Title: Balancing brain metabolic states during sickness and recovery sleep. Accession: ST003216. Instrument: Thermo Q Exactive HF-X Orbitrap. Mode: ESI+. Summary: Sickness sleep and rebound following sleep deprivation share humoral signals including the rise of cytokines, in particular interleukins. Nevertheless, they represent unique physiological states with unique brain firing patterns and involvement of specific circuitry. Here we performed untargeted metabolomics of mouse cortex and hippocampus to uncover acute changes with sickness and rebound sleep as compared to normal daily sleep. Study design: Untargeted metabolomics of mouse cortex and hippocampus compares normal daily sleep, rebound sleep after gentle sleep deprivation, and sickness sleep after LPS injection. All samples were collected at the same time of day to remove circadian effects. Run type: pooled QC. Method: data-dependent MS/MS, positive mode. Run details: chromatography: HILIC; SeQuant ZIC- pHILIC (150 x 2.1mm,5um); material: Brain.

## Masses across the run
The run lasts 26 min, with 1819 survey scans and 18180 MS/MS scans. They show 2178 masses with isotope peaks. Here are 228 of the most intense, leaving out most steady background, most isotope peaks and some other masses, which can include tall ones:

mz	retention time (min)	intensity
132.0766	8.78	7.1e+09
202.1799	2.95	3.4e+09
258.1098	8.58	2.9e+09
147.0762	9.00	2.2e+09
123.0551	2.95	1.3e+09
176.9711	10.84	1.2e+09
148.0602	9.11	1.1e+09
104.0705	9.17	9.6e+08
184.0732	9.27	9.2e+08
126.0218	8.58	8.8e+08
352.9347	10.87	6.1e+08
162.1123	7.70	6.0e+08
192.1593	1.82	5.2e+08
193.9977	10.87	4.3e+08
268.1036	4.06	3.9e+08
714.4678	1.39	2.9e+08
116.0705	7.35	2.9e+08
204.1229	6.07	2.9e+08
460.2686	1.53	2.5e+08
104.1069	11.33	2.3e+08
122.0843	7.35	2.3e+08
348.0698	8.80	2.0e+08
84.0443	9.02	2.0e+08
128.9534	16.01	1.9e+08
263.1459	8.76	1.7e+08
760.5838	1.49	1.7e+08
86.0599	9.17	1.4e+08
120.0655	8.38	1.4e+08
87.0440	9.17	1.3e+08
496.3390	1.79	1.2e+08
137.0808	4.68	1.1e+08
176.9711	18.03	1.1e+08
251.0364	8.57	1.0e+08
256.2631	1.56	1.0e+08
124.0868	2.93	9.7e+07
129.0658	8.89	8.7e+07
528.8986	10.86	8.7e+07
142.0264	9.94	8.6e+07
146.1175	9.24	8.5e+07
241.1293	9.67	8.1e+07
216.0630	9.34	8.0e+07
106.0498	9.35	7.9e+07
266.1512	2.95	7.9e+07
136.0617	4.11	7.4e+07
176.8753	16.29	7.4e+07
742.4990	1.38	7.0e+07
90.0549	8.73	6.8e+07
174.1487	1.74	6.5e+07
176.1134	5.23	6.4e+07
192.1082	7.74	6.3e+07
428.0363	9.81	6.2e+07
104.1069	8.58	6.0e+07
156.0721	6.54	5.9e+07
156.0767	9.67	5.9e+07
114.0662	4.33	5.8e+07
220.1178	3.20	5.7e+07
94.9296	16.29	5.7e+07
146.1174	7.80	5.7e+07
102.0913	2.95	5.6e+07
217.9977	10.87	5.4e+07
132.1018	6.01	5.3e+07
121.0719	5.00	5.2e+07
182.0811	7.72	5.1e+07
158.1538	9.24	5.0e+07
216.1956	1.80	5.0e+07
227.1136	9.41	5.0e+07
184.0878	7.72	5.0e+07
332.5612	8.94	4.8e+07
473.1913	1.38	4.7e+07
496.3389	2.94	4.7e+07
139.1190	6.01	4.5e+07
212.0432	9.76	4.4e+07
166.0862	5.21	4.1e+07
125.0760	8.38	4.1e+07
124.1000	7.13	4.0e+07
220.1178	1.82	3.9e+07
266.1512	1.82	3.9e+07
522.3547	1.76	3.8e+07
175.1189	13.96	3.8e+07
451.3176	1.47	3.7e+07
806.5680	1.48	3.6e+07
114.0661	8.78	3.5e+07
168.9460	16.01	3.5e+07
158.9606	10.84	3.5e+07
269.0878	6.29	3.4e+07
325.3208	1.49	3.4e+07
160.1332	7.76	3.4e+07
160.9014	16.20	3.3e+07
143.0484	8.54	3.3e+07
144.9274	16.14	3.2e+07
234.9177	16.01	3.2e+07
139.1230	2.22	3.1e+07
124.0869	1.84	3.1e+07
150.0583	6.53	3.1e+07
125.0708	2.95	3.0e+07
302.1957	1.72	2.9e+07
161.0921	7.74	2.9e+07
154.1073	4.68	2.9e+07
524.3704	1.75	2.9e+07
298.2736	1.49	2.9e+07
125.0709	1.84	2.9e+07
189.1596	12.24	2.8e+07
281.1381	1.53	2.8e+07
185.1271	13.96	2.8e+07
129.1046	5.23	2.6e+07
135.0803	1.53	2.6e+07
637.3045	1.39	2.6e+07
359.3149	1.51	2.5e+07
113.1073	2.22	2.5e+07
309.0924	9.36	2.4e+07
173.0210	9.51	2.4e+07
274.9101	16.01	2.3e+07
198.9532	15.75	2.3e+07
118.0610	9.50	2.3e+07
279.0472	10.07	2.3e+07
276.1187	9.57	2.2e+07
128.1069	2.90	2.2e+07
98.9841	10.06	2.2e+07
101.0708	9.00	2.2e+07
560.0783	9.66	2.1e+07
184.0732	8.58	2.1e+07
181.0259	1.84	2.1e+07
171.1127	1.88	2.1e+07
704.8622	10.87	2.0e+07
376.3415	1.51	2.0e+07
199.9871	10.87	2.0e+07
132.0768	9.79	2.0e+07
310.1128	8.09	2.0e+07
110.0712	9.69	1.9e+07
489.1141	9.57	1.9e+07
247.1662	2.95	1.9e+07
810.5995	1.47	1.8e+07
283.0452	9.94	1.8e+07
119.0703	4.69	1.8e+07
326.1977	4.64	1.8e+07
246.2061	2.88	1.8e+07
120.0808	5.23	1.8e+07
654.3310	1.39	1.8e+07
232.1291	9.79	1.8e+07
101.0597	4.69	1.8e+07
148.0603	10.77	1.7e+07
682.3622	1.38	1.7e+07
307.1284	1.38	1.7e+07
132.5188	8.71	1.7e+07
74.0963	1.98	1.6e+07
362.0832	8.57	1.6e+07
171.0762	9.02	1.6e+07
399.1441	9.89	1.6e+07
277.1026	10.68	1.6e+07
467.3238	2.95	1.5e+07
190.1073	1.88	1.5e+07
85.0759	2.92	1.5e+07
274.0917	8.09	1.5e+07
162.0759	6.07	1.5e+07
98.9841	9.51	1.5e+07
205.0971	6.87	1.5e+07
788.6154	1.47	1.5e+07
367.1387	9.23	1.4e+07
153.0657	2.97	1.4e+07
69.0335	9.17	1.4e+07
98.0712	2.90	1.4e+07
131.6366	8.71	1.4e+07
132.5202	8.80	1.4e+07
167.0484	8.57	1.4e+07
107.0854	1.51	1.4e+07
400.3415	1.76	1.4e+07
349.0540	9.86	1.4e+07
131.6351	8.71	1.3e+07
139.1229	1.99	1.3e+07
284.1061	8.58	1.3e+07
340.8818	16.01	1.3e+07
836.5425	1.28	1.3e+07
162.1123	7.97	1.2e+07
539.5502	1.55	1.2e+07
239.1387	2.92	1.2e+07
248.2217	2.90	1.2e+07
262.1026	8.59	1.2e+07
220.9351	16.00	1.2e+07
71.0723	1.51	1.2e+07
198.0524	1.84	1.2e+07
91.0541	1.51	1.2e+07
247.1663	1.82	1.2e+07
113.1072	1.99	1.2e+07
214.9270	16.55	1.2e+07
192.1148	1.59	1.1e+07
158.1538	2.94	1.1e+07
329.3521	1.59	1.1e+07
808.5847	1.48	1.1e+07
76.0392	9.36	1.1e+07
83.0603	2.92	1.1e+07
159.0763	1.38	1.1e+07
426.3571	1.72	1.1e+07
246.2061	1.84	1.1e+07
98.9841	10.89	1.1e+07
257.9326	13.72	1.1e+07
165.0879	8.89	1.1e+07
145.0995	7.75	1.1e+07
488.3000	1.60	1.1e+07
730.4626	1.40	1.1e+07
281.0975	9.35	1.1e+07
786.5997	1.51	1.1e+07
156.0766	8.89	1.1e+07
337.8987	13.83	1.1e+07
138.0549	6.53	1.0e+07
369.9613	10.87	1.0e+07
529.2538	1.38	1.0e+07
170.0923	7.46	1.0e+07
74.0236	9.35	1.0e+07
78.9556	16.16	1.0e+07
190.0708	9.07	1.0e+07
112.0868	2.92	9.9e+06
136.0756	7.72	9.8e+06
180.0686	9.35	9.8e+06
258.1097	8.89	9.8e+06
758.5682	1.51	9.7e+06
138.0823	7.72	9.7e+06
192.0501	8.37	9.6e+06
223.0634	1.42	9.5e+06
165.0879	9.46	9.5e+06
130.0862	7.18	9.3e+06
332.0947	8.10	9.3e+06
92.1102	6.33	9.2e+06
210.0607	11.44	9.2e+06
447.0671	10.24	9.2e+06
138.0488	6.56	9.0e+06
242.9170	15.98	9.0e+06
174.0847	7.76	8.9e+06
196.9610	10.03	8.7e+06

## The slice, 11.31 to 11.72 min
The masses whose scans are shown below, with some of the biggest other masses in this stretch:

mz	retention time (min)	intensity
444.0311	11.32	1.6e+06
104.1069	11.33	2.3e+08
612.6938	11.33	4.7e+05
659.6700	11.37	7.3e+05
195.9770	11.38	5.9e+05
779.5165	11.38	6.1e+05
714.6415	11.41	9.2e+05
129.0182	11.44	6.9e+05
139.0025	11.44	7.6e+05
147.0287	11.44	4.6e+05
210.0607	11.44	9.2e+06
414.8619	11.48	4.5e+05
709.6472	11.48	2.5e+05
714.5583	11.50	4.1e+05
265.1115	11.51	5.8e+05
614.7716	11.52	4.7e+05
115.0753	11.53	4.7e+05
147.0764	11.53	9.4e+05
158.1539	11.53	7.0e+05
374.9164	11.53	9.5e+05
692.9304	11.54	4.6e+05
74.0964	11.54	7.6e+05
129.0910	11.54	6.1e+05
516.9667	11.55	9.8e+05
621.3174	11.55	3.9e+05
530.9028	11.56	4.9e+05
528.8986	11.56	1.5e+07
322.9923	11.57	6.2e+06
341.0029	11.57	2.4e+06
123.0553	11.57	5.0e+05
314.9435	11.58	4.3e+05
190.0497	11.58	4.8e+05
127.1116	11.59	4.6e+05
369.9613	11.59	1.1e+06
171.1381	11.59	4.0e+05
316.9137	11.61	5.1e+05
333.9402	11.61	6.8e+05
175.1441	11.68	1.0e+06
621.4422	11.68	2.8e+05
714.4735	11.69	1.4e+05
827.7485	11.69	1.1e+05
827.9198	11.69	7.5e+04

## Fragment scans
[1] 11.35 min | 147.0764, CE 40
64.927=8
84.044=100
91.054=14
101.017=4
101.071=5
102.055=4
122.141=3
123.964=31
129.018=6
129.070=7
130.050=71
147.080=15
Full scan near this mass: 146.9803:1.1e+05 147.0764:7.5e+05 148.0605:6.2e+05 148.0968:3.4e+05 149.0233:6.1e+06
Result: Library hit: Glutamine; C5H10N2O3; [M+H]+; N=C(O)CCC(N)C(=O)O.
Fragment ions: 84.044 C4H6NO+ (CH5NO2 lost); 101.071 C4H9N2O+ (CH2O2 lost); 102.055 C4H8NO2+ (CH3NO lost); 130.050 C5H8NO3+ (NH3 lost)

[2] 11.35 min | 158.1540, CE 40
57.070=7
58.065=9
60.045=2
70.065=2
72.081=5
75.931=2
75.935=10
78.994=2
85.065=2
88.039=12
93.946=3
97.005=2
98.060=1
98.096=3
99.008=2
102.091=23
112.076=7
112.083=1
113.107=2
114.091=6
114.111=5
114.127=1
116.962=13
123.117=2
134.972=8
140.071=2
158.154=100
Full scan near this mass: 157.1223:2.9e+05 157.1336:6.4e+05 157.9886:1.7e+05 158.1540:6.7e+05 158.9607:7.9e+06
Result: Likely formula C9H19NO ([M+H]+, ion C9H20NO+).

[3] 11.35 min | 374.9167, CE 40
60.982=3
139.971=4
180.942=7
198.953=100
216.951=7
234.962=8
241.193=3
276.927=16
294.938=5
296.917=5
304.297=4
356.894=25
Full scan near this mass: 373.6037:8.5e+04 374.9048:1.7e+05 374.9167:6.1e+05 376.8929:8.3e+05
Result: Reads as inorganic or metal-containing ion.

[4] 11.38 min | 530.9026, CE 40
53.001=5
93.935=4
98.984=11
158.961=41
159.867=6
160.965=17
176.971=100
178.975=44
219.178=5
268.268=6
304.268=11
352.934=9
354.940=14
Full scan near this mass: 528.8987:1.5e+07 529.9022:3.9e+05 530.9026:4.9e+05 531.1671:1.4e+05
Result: Reads as inorganic or metal-containing ion.

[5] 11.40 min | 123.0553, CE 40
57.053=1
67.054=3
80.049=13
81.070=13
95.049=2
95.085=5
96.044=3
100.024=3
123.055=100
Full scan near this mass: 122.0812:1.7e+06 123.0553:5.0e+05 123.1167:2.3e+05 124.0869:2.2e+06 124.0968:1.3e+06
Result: Likely Nicotinamide, NC(=O)c1cccnc1 or a close isomer (C6H6N2O, [M+H]+).

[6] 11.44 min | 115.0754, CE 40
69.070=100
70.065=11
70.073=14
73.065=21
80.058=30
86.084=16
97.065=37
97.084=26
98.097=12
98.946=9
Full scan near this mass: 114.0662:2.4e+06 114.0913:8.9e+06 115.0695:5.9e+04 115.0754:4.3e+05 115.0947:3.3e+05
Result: Precursor loses H2O to 97.065, CH2O2 to 69.070. Small ions: 97.065 C6H9O+, 73.065 C4H9O+, 70.065 C4H8N+, 69.070 C5H9+. The spectrum may be mixed.

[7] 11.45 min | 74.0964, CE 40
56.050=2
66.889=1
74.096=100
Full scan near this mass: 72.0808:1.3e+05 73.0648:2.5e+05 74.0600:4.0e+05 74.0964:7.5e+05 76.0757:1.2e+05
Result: Best ion formula, uncertain: C4H12N+. A better scan would help confirm this.

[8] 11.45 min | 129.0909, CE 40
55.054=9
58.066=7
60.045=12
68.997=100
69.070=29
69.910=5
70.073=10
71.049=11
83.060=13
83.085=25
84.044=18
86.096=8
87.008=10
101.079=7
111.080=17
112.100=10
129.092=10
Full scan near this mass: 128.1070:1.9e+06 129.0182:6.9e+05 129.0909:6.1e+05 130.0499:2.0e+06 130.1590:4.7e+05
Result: Likely formula C7H12O2 ([M+H]+, ion C7H13O2+). The spectrum may be mixed.

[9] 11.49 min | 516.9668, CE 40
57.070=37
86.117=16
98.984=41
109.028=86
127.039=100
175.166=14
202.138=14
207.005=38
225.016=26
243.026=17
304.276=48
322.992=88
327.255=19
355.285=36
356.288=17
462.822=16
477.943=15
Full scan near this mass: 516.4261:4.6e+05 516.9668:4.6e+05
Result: Small ions: 127.039 C6H7O3+, 109.028 C6H5O2+, 57.070 C4H9+.

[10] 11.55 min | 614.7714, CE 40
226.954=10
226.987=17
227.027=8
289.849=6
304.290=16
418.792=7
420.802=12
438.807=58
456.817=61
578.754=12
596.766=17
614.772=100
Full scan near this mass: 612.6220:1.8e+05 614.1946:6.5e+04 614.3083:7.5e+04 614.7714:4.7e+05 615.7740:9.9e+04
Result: Reads as inorganic or metal-containing ion.

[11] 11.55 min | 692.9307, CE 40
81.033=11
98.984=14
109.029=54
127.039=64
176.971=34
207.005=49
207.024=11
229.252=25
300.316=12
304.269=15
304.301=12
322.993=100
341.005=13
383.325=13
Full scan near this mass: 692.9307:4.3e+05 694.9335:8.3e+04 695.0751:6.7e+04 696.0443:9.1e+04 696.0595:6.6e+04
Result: Small ions: 127.039 C6H7O3+, 109.029 C6H5O2+, 81.033 C5H5O+.

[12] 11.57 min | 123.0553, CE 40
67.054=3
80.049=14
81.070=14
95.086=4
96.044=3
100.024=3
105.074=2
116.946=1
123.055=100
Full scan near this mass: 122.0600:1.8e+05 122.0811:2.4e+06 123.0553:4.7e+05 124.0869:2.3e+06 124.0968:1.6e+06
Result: Ion formula C6H7N2O+; adduct and structure open. A better scan would help confirm this. The spectrum may be mixed.

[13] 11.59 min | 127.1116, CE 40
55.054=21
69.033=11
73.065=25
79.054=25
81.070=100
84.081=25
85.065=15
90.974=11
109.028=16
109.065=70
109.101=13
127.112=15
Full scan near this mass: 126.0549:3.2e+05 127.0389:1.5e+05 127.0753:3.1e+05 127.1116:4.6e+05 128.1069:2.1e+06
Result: Precursor loses C2H6O to 81.070. Small ions: 109.101 C8H13+, 85.065 C5H9O+, 84.081 C5H10N+, 81.070 C6H9+, 73.065 C4H9O+, 69.033 C4H5O+, 55.054 C4H7+. Possible markers: 84.081 (lysine or pipecolate immonium). The spectrum may be mixed.

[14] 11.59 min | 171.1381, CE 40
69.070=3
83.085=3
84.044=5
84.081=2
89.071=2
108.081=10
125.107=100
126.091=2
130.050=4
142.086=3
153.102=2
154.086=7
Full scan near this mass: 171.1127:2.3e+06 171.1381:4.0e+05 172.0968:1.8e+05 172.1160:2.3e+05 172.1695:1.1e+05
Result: Best ion formula, uncertain: C10H19O2+. The spectrum may be mixed.

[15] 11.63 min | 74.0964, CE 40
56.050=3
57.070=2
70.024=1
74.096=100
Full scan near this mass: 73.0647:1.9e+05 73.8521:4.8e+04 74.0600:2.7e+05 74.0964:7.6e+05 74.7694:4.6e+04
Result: Ion formula C4H12N+; adduct and structure open.

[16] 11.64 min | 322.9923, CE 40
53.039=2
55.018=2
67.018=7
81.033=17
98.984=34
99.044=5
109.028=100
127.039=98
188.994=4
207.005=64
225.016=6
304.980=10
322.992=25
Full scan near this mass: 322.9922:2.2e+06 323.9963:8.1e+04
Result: Level 3: related to the [M+H]+ ion of Inositol 3,4-bisphosphate, O=P(O)(O)OC1C(O)C(O)C(O)C(O)C1OP(=O)(O)O, with -H2O (-18.0106 Da). Ion formula C6H13O11P2+. Reads as water lost: an anhydro form, or an in-source dehydration ion of the same compound. The link is tentative.
Fragment ions: 81.033 C5H5O+; 98.984 H4O4P+; 99.044 C5H7O2+; 109.028 C6H5O2+; 127.039 C6H7O3+; 225.016 C6H10O7P+ (H3PO4 lost); 322.992 C6H13O11P2+ (precursor)

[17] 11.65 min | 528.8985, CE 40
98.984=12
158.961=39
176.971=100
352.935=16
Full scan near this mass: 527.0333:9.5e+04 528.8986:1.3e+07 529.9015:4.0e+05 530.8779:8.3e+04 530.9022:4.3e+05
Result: Reads as inorganic or metal-containing ion.

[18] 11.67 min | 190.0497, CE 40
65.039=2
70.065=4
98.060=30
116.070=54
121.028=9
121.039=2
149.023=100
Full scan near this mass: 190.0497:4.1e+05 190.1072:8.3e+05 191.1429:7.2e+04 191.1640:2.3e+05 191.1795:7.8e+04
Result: Best ion formula, uncertain: C10H8NO3+. The spectrum may be mixed.
Fragment ions: 121.028 C7H5O2+ (C3H3NO lost); 149.023 C8H5O3+ (C2H3N lost)

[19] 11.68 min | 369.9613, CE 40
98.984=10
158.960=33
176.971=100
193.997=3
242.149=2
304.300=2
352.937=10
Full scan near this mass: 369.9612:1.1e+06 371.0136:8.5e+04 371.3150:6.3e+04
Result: Reads as inorganic or metal-containing ion.

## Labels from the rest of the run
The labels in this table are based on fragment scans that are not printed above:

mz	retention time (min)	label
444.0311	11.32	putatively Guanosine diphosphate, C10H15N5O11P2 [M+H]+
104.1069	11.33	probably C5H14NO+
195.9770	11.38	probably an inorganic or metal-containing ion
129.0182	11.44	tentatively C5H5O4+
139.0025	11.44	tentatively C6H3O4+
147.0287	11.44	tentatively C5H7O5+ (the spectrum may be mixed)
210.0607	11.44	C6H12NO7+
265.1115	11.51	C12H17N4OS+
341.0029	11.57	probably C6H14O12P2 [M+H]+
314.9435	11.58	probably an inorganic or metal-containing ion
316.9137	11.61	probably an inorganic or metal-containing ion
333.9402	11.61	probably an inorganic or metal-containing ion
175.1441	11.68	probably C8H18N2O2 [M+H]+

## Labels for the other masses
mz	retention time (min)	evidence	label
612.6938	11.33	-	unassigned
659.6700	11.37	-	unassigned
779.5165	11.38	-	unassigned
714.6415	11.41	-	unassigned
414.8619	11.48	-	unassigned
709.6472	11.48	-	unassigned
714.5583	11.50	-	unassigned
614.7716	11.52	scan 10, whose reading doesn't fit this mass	unassigned
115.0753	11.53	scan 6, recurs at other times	unassigned (perhaps background, or a peak's tail)
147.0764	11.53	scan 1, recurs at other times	putatively Glutamine, C5H10N2O3 [M+H]+ (perhaps background, or a peak's tail)
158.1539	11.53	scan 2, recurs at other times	probably C9H19NO [M+H]+ (perhaps background, or a peak's tail)
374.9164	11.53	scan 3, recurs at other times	probably an inorganic or metal-containing ion (perhaps background, or a peak's tail)
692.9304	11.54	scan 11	unassigned
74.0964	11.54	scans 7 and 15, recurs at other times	tentatively C4H12N+ (perhaps background, or a peak's tail)
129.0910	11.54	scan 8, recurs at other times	probably C7H12O2 [M+H]+ (the spectrum may be mixed) (perhaps background, or a peak's tail)
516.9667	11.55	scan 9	unassigned
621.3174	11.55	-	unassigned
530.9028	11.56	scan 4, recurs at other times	probably an inorganic or metal-containing ion (perhaps background, or a peak's tail)
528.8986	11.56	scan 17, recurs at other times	probably an inorganic or metal-containing ion (perhaps background, or a peak's tail)
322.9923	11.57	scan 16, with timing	probably [M+H-H2O]+ of the molecule that gives 341.0029 (C6H14O12P2)
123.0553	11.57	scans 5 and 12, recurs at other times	likely Nicotinamide or an isomer, C6H6N2O [M+H]+ (perhaps background, or a peak's tail)
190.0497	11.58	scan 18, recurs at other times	tentatively C10H8NO3+ (the spectrum may be mixed) (perhaps background, or a peak's tail)
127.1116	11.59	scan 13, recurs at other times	unassigned (perhaps background, or a peak's tail)
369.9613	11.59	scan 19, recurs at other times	probably an inorganic or metal-containing ion (perhaps background, or a peak's tail)
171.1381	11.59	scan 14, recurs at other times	tentatively C10H19O2+ (the spectrum may be mixed) (perhaps background, or a peak's tail)
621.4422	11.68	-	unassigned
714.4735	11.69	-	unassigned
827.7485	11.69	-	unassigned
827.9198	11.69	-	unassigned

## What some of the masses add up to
- At 11.57 min, 2 masses probably come from one molecule, C6H14O12P2: 341.0029 [M+H]+ and 322.9923 [M+H-H2O]+.